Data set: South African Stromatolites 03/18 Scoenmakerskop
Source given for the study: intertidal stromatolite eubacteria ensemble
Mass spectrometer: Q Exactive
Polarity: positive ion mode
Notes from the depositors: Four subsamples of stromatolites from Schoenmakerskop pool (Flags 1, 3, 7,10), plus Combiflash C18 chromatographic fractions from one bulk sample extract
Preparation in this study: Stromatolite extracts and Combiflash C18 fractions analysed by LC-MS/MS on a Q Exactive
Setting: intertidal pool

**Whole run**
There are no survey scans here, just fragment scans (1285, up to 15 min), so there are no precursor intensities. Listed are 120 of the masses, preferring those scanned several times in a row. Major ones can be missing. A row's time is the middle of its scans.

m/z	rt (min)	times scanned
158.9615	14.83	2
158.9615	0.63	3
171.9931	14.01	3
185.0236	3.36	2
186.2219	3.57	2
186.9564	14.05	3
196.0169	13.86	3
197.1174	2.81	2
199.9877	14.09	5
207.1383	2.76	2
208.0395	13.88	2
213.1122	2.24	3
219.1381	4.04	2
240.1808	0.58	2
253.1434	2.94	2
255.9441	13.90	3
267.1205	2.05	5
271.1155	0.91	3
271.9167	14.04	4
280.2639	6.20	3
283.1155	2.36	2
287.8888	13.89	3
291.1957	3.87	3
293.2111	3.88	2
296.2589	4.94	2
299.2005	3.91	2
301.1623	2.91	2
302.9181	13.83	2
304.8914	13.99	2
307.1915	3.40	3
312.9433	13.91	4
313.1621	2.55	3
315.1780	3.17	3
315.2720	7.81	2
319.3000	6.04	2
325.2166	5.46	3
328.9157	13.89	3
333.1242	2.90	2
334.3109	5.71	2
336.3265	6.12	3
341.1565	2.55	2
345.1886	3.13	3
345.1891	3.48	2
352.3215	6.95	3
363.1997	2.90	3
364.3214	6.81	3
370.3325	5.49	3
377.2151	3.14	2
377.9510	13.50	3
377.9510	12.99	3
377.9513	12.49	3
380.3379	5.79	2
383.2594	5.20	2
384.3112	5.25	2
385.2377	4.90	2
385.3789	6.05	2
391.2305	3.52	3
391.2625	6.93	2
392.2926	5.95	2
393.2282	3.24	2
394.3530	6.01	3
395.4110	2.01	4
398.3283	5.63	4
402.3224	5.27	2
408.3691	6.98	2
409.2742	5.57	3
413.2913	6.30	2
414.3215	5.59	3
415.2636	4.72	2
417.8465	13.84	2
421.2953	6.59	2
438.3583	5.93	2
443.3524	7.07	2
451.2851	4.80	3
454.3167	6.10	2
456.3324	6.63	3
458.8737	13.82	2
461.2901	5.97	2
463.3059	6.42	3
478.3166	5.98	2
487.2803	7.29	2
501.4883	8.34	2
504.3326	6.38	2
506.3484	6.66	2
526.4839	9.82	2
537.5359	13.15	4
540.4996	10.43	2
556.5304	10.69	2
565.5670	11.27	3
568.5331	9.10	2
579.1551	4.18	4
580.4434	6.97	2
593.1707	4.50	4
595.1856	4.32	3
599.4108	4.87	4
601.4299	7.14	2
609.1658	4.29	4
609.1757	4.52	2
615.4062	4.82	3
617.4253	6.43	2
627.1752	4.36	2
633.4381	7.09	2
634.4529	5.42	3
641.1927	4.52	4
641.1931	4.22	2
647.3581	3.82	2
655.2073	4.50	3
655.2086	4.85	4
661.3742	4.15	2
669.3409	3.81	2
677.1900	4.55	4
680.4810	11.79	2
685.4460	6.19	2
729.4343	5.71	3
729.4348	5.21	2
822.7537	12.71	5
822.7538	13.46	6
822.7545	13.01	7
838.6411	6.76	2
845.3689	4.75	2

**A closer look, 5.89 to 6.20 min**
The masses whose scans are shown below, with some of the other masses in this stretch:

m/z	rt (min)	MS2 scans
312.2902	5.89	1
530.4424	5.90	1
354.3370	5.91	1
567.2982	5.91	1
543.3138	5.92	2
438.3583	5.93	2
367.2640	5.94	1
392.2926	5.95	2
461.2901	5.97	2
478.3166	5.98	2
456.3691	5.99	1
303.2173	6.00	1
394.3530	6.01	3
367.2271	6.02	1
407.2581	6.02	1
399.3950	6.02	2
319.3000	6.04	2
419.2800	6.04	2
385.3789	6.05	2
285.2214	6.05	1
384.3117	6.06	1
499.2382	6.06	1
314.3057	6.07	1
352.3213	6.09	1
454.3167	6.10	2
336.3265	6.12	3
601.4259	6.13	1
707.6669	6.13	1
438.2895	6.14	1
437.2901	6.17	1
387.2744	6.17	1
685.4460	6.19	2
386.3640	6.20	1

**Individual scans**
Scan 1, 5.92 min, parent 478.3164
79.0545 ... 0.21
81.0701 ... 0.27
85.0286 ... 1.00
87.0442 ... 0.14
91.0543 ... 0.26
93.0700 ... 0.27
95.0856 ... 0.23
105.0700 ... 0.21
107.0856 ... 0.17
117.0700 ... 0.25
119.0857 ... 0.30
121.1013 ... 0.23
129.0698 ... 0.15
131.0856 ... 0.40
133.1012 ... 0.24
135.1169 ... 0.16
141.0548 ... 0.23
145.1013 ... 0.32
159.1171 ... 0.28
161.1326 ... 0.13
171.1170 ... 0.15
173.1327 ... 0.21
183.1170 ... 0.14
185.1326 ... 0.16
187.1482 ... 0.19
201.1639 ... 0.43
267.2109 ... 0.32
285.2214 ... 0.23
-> Ion C27H44NO6+, likely [M+NH4]+ of C27H40O6; structure open. (p = 0.99).
Assigned peaks:
  m/z 79.0545 C6H7+
  m/z 81.0701 C6H9+
  m/z 85.0286 C4H5O2+
  m/z 87.0442 C4H7O2+
  m/z 91.0543 C7H7+
  m/z 93.0700 C7H9+
  m/z 95.0856 C7H11+
  m/z 105.0700 C8H9+
  m/z 107.0856 C8H11+
  m/z 117.0700 C9H9+
  m/z 119.0857 C9H11+
  m/z 121.1013 C9H13+
  m/z 129.0698 C10H9+
  m/z 131.0856 C10H11+
  m/z 133.1012 C10H13+
  m/z 135.1169 C10H15+
  m/z 141.0548 C7H9O3+
  m/z 145.1013 C11H13+
  m/z 159.1171 C12H15+
  m/z 161.1326 C12H17+
  m/z 171.1170 C13H15+
  m/z 173.1327 C13H17+
  m/z 183.1170 C14H15+
  m/z 185.1326 C14H17+
  m/z 187.1482 C14H19+
  m/z 201.1639 C15H21+
  m/z 267.2109 C20H27+
  m/z 285.2214 C20H29O+

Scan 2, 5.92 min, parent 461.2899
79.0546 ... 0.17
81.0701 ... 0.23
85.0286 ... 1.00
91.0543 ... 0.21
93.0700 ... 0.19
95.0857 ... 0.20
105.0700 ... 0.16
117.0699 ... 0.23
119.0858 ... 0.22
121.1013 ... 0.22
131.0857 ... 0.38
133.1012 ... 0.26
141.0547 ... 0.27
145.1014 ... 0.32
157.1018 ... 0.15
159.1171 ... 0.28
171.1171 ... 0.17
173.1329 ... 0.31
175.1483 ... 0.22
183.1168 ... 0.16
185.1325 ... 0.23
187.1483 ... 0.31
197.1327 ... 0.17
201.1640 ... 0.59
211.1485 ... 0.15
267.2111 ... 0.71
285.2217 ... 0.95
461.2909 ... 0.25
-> Appears at about the same time as scan 1, and together they fit one molecule, C27H40O6, as [M+NH4]+ there and [M+H]+ here. The ion is then C27H41O6+.
Assigned peaks:
  m/z 79.0546 C6H7+
  m/z 81.0701 C6H9+
  m/z 85.0286 C4H5O2+
  m/z 91.0543 C7H7+
  m/z 93.0700 C7H9+
  m/z 95.0857 C7H11+
  m/z 105.0700 C8H9+
  m/z 117.0699 C9H9+
  m/z 119.0858 C9H11+
  m/z 121.1013 C9H13+
  m/z 131.0857 C10H11+
  m/z 133.1012 C10H13+
  m/z 141.0547 C7H9O3+
  m/z 145.1014 C11H13+
  m/z 157.1018 C12H13+
  m/z 159.1171 C12H15+
  m/z 171.1171 C13H15+
  m/z 173.1329 C13H17+
  m/z 175.1483 C13H19+
  m/z 183.1168 C14H15+
  m/z 185.1325 C14H17+
  m/z 187.1483 C14H19+
  m/z 197.1327 C15H17+
  m/z 201.1640 C15H21+
  m/z 211.1485 C16H19+
  m/z 267.2111 C20H27+
  m/z 285.2217 C20H29O+
  m/z 461.2909 C27H41O6+ precursor

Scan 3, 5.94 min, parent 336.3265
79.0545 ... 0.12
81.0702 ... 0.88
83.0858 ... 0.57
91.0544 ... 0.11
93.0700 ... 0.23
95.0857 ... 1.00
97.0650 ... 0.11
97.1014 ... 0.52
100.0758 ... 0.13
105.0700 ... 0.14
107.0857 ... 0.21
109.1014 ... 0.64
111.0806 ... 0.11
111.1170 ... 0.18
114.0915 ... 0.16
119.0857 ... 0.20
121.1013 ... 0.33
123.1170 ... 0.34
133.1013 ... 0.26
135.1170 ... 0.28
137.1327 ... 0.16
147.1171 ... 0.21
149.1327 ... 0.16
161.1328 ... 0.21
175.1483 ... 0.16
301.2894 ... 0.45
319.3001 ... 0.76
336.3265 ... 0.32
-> The ion is C22H42NO+. (p = 0.99).
Assigned peaks:
  m/z 79.0545 C6H7+
  m/z 81.0702 C6H9+
  m/z 83.0858 C6H11+
  m/z 91.0544 C7H7+
  m/z 93.0700 C7H9+
  m/z 95.0857 C7H11+
  m/z 97.0650 C6H9O+
  m/z 97.1014 C7H13+
  m/z 100.0758 C5H10NO+
  m/z 105.0700 C8H9+
  m/z 107.0857 C8H11+
  m/z 109.1014 C8H13+
  m/z 111.0806 C7H11O+
  m/z 111.1170 C8H15+
  m/z 114.0915 C6H12NO+
  m/z 119.0857 C9H11+
  m/z 121.1013 C9H13+
  m/z 123.1170 C9H15+
  m/z 133.1013 C10H13+
  m/z 135.1170 C10H15+
  m/z 137.1327 C10H17+
  m/z 147.1171 C11H15+
  m/z 149.1327 C11H17+
  m/z 161.1328 C12H17+
  m/z 175.1483 C13H19+
  m/z 301.2894 C22H37+
  m/z 319.3001 C22H39O+
  m/z 336.3265 C22H42NO+ precursor

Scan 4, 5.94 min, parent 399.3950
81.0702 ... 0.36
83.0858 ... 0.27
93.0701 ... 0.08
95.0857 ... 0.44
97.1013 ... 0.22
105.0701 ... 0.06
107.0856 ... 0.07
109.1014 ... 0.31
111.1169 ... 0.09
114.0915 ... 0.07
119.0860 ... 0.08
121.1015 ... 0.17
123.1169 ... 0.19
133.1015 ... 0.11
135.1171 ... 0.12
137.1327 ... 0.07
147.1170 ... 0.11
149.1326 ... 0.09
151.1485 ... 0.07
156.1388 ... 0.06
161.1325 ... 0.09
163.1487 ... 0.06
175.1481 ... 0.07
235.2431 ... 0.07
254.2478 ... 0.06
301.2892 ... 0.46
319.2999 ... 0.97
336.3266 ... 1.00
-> Low-mass fragments fit 163.1487 C12H19+, 161.1325 C12H17+, 156.1388 C9H18NO+, 151.1485 C11H19+, 149.1326 C11H17+, 147.1170 C11H15+, 137.1327 C10H17+, 135.1171 C10H15+, 133.1015 C10H13+, 123.1169 C9H15+, 121.1015 C9H13+, 119.0860 C9H11+, 114.0915 C6H12NO+, 111.1169 C8H15+, 109.1014 C8H13+, 107.0856 C8H11+, 105.0701 C8H9+, 97.1013 C7H13+, 95.0857 C7H11+, 93.0701 C7H9+, 83.0858 C6H11+, 81.0702 C6H9+. Tentative formulas, best first: C24H51N2O2+, score 0.34. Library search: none.

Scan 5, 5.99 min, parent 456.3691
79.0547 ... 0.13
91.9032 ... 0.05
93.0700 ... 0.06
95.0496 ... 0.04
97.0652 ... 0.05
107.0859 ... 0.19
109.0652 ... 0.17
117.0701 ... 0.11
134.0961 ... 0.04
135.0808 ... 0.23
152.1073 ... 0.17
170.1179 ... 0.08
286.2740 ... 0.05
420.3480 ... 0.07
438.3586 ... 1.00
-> Tentative composition C26H50NO5+. (p = 0.89).
Assigned peaks:
  m/z 79.0547 C6H7+
  m/z 93.0700 C7H9+
  m/z 95.0496 C6H7O+
  m/z 97.0652 C6H9O+
  m/z 107.0859 C8H11+
  m/z 109.0652 C7H9O+
  m/z 117.0701 C9H9+
  m/z 134.0961 C9H12N+
  m/z 135.0808 C9H11O+
  m/z 152.1073 C9H14NO+
  m/z 170.1179 C9H16NO2+
  m/z 286.2740 C17H36NO2+
  m/z 420.3480 C26H46NO3+
  m/z 438.3586 C26H48NO4+
Possible structures for C26H49NO5 [M+H]+ (probability):
  CCCCCCCCC=CCCCCCCCC1=NC(COCCO)(COCCO)CO1, p=5%
  CCCCCC(O)CCC=C(CCCCC1NC(C)CCCC1CC(=O)O)CC(O)CO (in silico), p=3%
  none of these, p=92%

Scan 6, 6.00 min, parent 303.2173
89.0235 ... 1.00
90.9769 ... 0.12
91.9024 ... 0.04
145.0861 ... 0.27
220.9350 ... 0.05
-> [M+H]+ of C16H30O5; best candidate, uncertain: dibutyl 2-butoxybutanedioate, CCCCOC(=O)CC(OCCCC)C(=O)OCCCC. (p = 0.57).
Assigned peaks:
  m/z 89.0235 C3H5O3+
  m/z 145.0861 C7H13O3+
Possible structures for C16H30O5 [M+H]+ (probability):
  dibutyl 2-butoxybutanedioate, CCCCOC(=O)CC(OCCCC)C(=O)OCCCC, p=57%
  bis(2-methylpropyl) 2-(2-methylpropoxy)butanedioate, CC(C)COC(=O)CC(OCC(C)C)C(=O)OCC(C)C, p=9%
  none of these, p=34%

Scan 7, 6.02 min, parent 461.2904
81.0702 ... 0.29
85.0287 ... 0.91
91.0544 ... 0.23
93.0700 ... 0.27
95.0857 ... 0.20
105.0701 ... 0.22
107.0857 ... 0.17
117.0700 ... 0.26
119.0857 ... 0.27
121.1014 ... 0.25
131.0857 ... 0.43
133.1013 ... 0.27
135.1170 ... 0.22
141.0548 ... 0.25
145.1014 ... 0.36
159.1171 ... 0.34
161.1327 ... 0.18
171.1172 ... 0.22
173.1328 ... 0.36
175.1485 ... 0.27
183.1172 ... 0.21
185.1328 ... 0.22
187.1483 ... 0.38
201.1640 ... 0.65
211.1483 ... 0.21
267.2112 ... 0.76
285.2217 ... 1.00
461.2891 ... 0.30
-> Comes out with scan 1, and together they fit one molecule, C27H40O6, as [M+NH4]+ there and [M+H]+ here. So this ion is probably C27H41O6+.
Assigned peaks:
  m/z 81.0702 C6H9+
  m/z 85.0287 C4H5O2+
  m/z 91.0544 C7H7+
  m/z 93.0700 C7H9+
  m/z 95.0857 C7H11+
  m/z 105.0701 C8H9+
  m/z 107.0857 C8H11+
  m/z 117.0700 C9H9+
  m/z 119.0857 C9H11+
  m/z 121.1014 C9H13+
  m/z 131.0857 C10H11+
  m/z 133.1013 C10H13+
  m/z 135.1170 C10H15+
  m/z 141.0548 C7H9O3+
  m/z 145.1014 C11H13+
  m/z 159.1171 C12H15+
  m/z 161.1327 C12H17+
  m/z 171.1172 C13H15+
  m/z 173.1328 C13H17+
  m/z 175.1485 C13H19+
  m/z 183.1172 C14H15+
  m/z 185.1328 C14H17+
  m/z 187.1483 C14H19+
  m/z 201.1640 C15H21+
  m/z 211.1483 C16H19+
  m/z 267.2112 C20H27+
  m/z 285.2217 C20H29O+
  m/z 461.2891 C27H41O6+ precursor

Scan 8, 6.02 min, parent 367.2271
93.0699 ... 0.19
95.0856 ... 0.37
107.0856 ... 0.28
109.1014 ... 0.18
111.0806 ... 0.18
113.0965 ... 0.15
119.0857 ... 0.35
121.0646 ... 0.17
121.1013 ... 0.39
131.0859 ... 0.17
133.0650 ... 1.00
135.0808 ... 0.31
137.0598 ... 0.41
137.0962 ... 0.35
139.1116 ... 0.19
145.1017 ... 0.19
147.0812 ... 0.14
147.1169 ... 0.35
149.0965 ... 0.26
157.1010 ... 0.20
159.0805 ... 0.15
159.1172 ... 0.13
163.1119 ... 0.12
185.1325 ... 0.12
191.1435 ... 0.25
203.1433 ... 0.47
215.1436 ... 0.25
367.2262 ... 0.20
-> The ion is C24H31O3+. (p = 0.98).
Assigned peaks:
  m/z 93.0699 C7H9+
  m/z 95.0856 C7H11+
  m/z 107.0856 C8H11+
  m/z 109.1014 C8H13+
  m/z 111.0806 C7H11O+
  m/z 113.0965 C7H13O+
  m/z 119.0857 C9H11+
  m/z 121.0646 C8H9O+
  m/z 121.1013 C9H13+
  m/z 131.0859 C10H11+
  m/z 133.0650 C9H9O+
  m/z 135.0808 C9H11O+
  m/z 137.0598 C8H9O2+
  m/z 137.0962 C9H13O+
  m/z 139.1116 C9H15O+
  m/z 145.1017 C11H13+
  m/z 147.0812 C10H11O+
  m/z 147.1169 C11H15+
  m/z 149.0965 C10H13O+
  m/z 157.1010 C12H13+
  m/z 159.0805 C11H11O+
  m/z 159.1172 C12H15+
  m/z 163.1119 C11H15O+
  m/z 185.1325 C14H17+
  m/z 191.1435 C13H19O+
  m/z 203.1433 C14H19O+
  m/z 215.1436 C15H19O+
  m/z 367.2262 C24H31O3+ precursor

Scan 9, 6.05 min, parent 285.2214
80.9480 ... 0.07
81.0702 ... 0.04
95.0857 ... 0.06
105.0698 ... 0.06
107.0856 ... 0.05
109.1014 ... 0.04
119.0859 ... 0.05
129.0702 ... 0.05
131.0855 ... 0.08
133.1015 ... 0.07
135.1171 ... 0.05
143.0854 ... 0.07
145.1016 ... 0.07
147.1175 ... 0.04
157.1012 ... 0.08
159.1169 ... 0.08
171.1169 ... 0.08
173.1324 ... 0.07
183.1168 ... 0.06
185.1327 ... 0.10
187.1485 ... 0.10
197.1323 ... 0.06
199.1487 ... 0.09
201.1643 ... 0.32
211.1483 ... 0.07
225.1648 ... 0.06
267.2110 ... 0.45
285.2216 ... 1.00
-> The ion is C20H29O+. (p = 1.00).
Assigned peaks:
  m/z 81.0702 C6H9+
  m/z 95.0857 C7H11+
  m/z 105.0698 C8H9+
  m/z 107.0856 C8H11+
  m/z 109.1014 C8H13+
  m/z 119.0859 C9H11+
  m/z 129.0702 C10H9+
  m/z 131.0855 C10H11+
  m/z 133.1015 C10H13+
  m/z 135.1171 C10H15+
  m/z 143.0854 C11H11+
  m/z 145.1016 C11H13+
  m/z 147.1175 C11H15+
  m/z 157.1012 C12H13+
  m/z 159.1169 C12H15+
  m/z 171.1169 C13H15+
  m/z 173.1324 C13H17+
  m/z 183.1168 C14H15+
  m/z 185.1327 C14H17+
  m/z 187.1485 C14H19+
  m/z 197.1323 C15H17+
  m/z 199.1487 C15H19+
  m/z 201.1643 C15H21+
  m/z 211.1483 C16H19+
  m/z 225.1648 C17H21+
  m/z 267.2110 C20H27+
  m/z 285.2216 C20H29O+ precursor

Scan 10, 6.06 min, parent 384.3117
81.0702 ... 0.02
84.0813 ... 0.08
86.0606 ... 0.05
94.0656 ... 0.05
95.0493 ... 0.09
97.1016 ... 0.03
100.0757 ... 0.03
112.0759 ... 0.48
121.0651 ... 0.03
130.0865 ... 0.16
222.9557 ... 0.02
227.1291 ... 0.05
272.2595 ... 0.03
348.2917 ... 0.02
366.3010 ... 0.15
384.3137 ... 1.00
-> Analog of 3-hydroxyhexadecanoyl GABA (CCCCCCCCCCCCCC(O)CC(=O)NCCCC(=O)O); mass difference +26.0157, +C2H2. So [M+H]+ of C22H41NO4. Treat the relationship as a lead only.
Assigned peaks:
  m/z 81.0702 C6H9+
  m/z 86.0606 C4H8NO+
  m/z 95.0493 C6H7O+
  m/z 97.1016 C7H13+
  m/z 112.0759 C6H10NO+
  m/z 130.0865 C6H12NO2+
  m/z 348.2917 C22H38NO2+
  m/z 366.3010 C22H40NO3+
  m/z 384.3137 C22H42NO4+ precursor

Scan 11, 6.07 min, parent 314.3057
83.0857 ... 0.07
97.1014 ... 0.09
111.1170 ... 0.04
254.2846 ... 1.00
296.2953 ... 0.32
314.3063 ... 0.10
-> Ion C19H40NO2+, likely [M+H]+ of C19H39NO2; structure open. (p = 0.96).
Assigned peaks:
  m/z 83.0857 C6H11+
  m/z 97.1014 C7H13+
  m/z 111.1170 C8H15+
  m/z 254.2846 C17H36N+
  m/z 296.2953 C19H38NO+
  m/z 314.3063 C19H40NO2+ precursor
Possible structures for C19H39NO2 [M+H]+ (probability):
  CCCCCCCCCCCCCCC(O)C(C)NC(C)=O (in silico), p=10%
  none of these, p=90%

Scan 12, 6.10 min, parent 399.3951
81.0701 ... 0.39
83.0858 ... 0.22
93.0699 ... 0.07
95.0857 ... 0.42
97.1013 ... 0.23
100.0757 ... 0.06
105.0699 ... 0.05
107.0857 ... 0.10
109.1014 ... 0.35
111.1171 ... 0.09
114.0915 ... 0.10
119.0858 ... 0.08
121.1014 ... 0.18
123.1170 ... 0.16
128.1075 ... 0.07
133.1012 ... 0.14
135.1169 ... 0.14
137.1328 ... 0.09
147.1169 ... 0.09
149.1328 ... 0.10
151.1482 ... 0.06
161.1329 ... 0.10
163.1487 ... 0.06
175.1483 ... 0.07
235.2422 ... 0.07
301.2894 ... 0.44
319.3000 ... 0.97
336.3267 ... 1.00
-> Low-mass fragments fit 163.1487 C12H19+, 161.1329 C12H17+, 151.1482 C11H19+, 149.1328 C11H17+, 147.1169 C11H15+, 137.1328 C10H17+, 135.1169 C10H15+, 133.1012 C10H13+, 128.1075 C7H14NO+, 123.1170 C9H15+, 121.1014 C9H13+, 119.0858 C9H11+, 114.0915 C6H12NO+, 111.1171 C8H15+, 109.1014 C8H13+, 107.0857 C8H11+, 105.0699 C8H9+, 100.0757 C5H10NO+, 97.1013 C7H13+, 95.0857 C7H11+, 93.0699 C7H9+, 83.0858 C6H11+, 81.0701 C6H9+. Tentative formulas, best first: C24H51N2O2+, score 0.34. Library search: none.

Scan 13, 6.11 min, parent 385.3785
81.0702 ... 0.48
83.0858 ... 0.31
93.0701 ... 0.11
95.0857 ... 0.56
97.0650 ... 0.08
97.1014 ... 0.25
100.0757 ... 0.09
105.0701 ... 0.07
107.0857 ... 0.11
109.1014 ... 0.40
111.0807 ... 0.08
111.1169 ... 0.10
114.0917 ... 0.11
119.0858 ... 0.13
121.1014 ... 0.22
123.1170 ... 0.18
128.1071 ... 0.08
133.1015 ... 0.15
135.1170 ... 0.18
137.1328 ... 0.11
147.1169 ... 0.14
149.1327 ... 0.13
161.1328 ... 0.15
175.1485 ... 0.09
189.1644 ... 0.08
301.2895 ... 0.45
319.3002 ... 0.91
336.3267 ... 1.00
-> Low-mass fragments fit 161.1328 C12H17+, 149.1327 C11H17+, 147.1169 C11H15+, 137.1328 C10H17+, 135.1170 C10H15+, 133.1015 C10H13+, 128.1071 C7H14NO+, 123.1170 C9H15+, 121.1014 C9H13+, 119.0858 C9H11+, 114.0917 C6H12NO+, 111.1169 C8H15+, 111.0807 C7H11O+, 109.1014 C8H13+, 107.0857 C8H11+, 105.0701 C8H9+, 100.0757 C5H10NO+, 97.1014 C7H13+, 97.0650 C6H9O+, 95.0857 C7H11+, 93.0701 C7H9+, 83.0858 C6H11+, 81.0702 C6H9+. Tentative formulas, best first: C23H49N2O2+, score 0.19. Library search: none.

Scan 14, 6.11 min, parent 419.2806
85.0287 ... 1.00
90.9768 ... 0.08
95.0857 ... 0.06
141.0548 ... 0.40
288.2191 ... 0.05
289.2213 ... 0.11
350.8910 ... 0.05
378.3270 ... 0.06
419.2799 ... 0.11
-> Tentative composition C25H39O5+. (p = 0.58).
Assigned peaks:
  m/z 85.0287 C4H5O2+
  m/z 95.0857 C7H11+
  m/z 141.0548 C7H9O3+
  m/z 419.2799 C25H39O5+ precursor

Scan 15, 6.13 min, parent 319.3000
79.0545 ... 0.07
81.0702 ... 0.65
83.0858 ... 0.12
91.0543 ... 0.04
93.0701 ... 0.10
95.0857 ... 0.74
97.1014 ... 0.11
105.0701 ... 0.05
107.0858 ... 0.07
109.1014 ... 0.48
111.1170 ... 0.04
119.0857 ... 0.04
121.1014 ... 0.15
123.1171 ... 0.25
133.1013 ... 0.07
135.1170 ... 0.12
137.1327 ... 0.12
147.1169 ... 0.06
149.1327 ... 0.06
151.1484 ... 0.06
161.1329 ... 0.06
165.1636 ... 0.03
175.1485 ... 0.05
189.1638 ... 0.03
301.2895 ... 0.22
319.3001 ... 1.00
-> The ion is C22H39O+. (p = 1.00).
Assigned peaks:
  m/z 79.0545 C6H7+
  m/z 81.0702 C6H9+
  m/z 83.0858 C6H11+
  m/z 91.0543 C7H7+
  m/z 93.0701 C7H9+
  m/z 95.0857 C7H11+
  m/z 97.1014 C7H13+
  m/z 105.0701 C8H9+
  m/z 107.0858 C8H11+
  m/z 109.1014 C8H13+
  m/z 111.1170 C8H15+
  m/z 119.0857 C9H11+
  m/z 121.1014 C9H13+
  m/z 123.1171 C9H15+
  m/z 133.1013 C10H13+
  m/z 135.1170 C10H15+
  m/z 137.1327 C10H17+
  m/z 147.1169 C11H15+
  m/z 149.1327 C11H17+
  m/z 151.1484 C11H19+
  m/z 161.1329 C12H17+
  m/z 165.1636 C12H21+
  m/z 175.1485 C13H19+
  m/z 189.1638 C14H21+
  m/z 301.2895 C22H37+
  m/z 319.3001 C22H39O+ precursor

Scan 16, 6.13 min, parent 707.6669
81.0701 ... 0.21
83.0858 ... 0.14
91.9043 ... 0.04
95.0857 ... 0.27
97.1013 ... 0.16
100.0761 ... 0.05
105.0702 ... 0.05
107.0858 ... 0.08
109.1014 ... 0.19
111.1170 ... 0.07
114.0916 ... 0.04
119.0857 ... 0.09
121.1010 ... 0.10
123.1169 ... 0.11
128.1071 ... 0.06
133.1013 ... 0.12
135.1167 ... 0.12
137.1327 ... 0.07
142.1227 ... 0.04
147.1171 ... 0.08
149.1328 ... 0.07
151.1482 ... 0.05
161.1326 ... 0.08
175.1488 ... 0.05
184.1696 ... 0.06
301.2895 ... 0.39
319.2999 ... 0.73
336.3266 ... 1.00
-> Tentative formulas, best first: C44H87N2O4+, score 0.57. Assuming C44H87N2O4+: assigned ions: 336.3266 C22H42NO+, 319.2999 C22H39O+, 301.2895 C22H37+, 184.1696 C11H22NO+, 175.1488 C13H19+, 161.1326 C12H17+, 151.1482 C11H19+, 149.1328 C11H17+, 147.1171 C11H15+, 142.1227 C8H16NO+, 137.1327 C10H17+, 135.1167 C10H15+, 133.1013 C10H13+, 128.1071 C7H14NO+, 123.1169 C9H15+, 121.1010 C9H13+, 119.0857 C9H11+, 114.0916 C6H12NO+, 111.1170 C8H15+, 109.1014 C8H13+, 107.0858 C8H11+, 105.0702 C8H9+, 100.0761 C5H10NO+, 97.1013 C7H13+, 95.0857 C7H11+, 83.0858 C6H11+, 81.0701 C6H9+. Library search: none.

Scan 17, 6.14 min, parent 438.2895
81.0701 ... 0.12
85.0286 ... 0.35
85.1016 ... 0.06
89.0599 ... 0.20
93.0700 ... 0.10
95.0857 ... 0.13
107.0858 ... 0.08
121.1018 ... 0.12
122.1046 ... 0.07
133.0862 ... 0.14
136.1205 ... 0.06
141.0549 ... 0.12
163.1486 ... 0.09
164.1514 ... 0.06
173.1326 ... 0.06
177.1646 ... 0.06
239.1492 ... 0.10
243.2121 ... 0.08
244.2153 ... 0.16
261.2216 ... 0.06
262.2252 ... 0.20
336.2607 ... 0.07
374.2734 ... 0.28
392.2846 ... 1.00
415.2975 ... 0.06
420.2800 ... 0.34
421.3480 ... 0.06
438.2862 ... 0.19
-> Neutral losses: H2O to 420.2800, CH2O2 to 392.2846, CH2O2 + H2O to 374.2734. Tentative formulas, best first: C21H44NO6S+, score 0.52. The first would be C21H43NO6S as [M+H]+. Assuming C21H44NO6S+: peaks explained: 420.2800 C21H42NO5S+, 392.2846 C20H42NO4S+, 374.2734 C20H40NO3S+, 261.2216 C18H29O+, 243.2121 C18H27+, 239.1492 C10H23O6+, 177.1646 C13H21+, 173.1326 C13H17+, 163.1486 C12H19+, 141.0549 C7H9O3+, 121.1018 C9H13+, 107.0858 C8H11+, 95.0857 C7H11+, 93.0700 C7H9+, 85.1016 C6H13+, 85.0286 C4H5O2+, 81.0701 C6H9+. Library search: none.

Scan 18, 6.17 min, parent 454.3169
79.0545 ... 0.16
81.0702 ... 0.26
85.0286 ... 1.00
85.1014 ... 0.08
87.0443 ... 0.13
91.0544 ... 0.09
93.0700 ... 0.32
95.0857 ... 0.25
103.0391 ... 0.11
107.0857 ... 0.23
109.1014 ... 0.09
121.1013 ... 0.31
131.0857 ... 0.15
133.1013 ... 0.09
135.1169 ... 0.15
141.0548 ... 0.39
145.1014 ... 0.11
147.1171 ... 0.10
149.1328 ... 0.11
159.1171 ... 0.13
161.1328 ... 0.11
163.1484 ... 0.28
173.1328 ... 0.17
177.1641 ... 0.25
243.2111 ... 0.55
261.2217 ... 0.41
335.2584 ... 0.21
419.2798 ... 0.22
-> Tentative composition C25H44NO6+.
Assigned peaks:
  m/z 79.0545 C6H7+
  m/z 81.0702 C6H9+
  m/z 85.0286 C4H5O2+
  m/z 85.1014 C6H13+
  m/z 87.0443 C4H7O2+
  m/z 91.0544 C7H7+
  m/z 93.0700 C7H9+
  m/z 95.0857 C7H11+
  m/z 103.0391 C4H7O3+
  m/z 107.0857 C8H11+
  m/z 109.1014 C8H13+
  m/z 121.1013 C9H13+
  m/z 131.0857 C10H11+
  m/z 133.1013 C10H13+
  m/z 135.1169 C10H15+
  m/z 141.0548 C7H9O3+
  m/z 145.1014 C11H13+
  m/z 147.1171 C11H15+
  m/z 149.1328 C11H17+
  m/z 159.1171 C12H15+
  m/z 161.1328 C12H17+
  m/z 163.1484 C12H19+
  m/z 173.1328 C13H17+
  m/z 177.1641 C13H21+
  m/z 243.2111 C18H27+
  m/z 261.2217 C18H29O+
  m/z 335.2584 C21H35O3+
  m/z 419.2798 C25H39O5+

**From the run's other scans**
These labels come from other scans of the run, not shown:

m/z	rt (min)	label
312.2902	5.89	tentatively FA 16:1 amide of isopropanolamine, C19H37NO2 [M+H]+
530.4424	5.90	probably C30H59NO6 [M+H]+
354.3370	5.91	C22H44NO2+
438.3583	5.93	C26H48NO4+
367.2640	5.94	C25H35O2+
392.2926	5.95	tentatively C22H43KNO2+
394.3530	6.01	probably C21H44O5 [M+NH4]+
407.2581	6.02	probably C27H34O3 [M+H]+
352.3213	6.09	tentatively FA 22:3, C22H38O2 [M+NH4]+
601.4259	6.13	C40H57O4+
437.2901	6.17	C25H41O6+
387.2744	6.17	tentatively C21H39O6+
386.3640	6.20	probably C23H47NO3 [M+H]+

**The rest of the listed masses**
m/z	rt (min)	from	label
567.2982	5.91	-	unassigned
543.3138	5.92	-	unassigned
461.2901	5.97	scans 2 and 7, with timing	probably [M+H]+ of the molecule that gives 478.3166 (C27H40O6)
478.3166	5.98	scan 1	probably C27H40O6 [M+NH4]+
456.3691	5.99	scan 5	tentatively C26H50NO5+
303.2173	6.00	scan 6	tentatively dibutyl 2-butoxybutanedioate, C16H30O5 [M+H]+, usually a lab contaminant
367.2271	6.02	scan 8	C24H31O3+
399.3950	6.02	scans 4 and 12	unassigned
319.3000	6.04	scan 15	C22H39O+
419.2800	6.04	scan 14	tentatively C25H39O5+
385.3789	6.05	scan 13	unassigned
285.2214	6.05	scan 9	C20H29O+
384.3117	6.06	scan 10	probably C22H41NO4 [M+H]+
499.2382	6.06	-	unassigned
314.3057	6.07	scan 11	probably C19H39NO2 [M+H]+
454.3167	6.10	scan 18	tentatively C25H44NO6+
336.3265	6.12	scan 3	C22H42NO+
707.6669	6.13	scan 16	unassigned
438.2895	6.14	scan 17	unassigned
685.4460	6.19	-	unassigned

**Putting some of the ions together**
- At 5.98 min, 2 masses probably come from one molecule, C27H40O6: 478.3166 [M+NH4]+ and 461.2901 [M+H]+.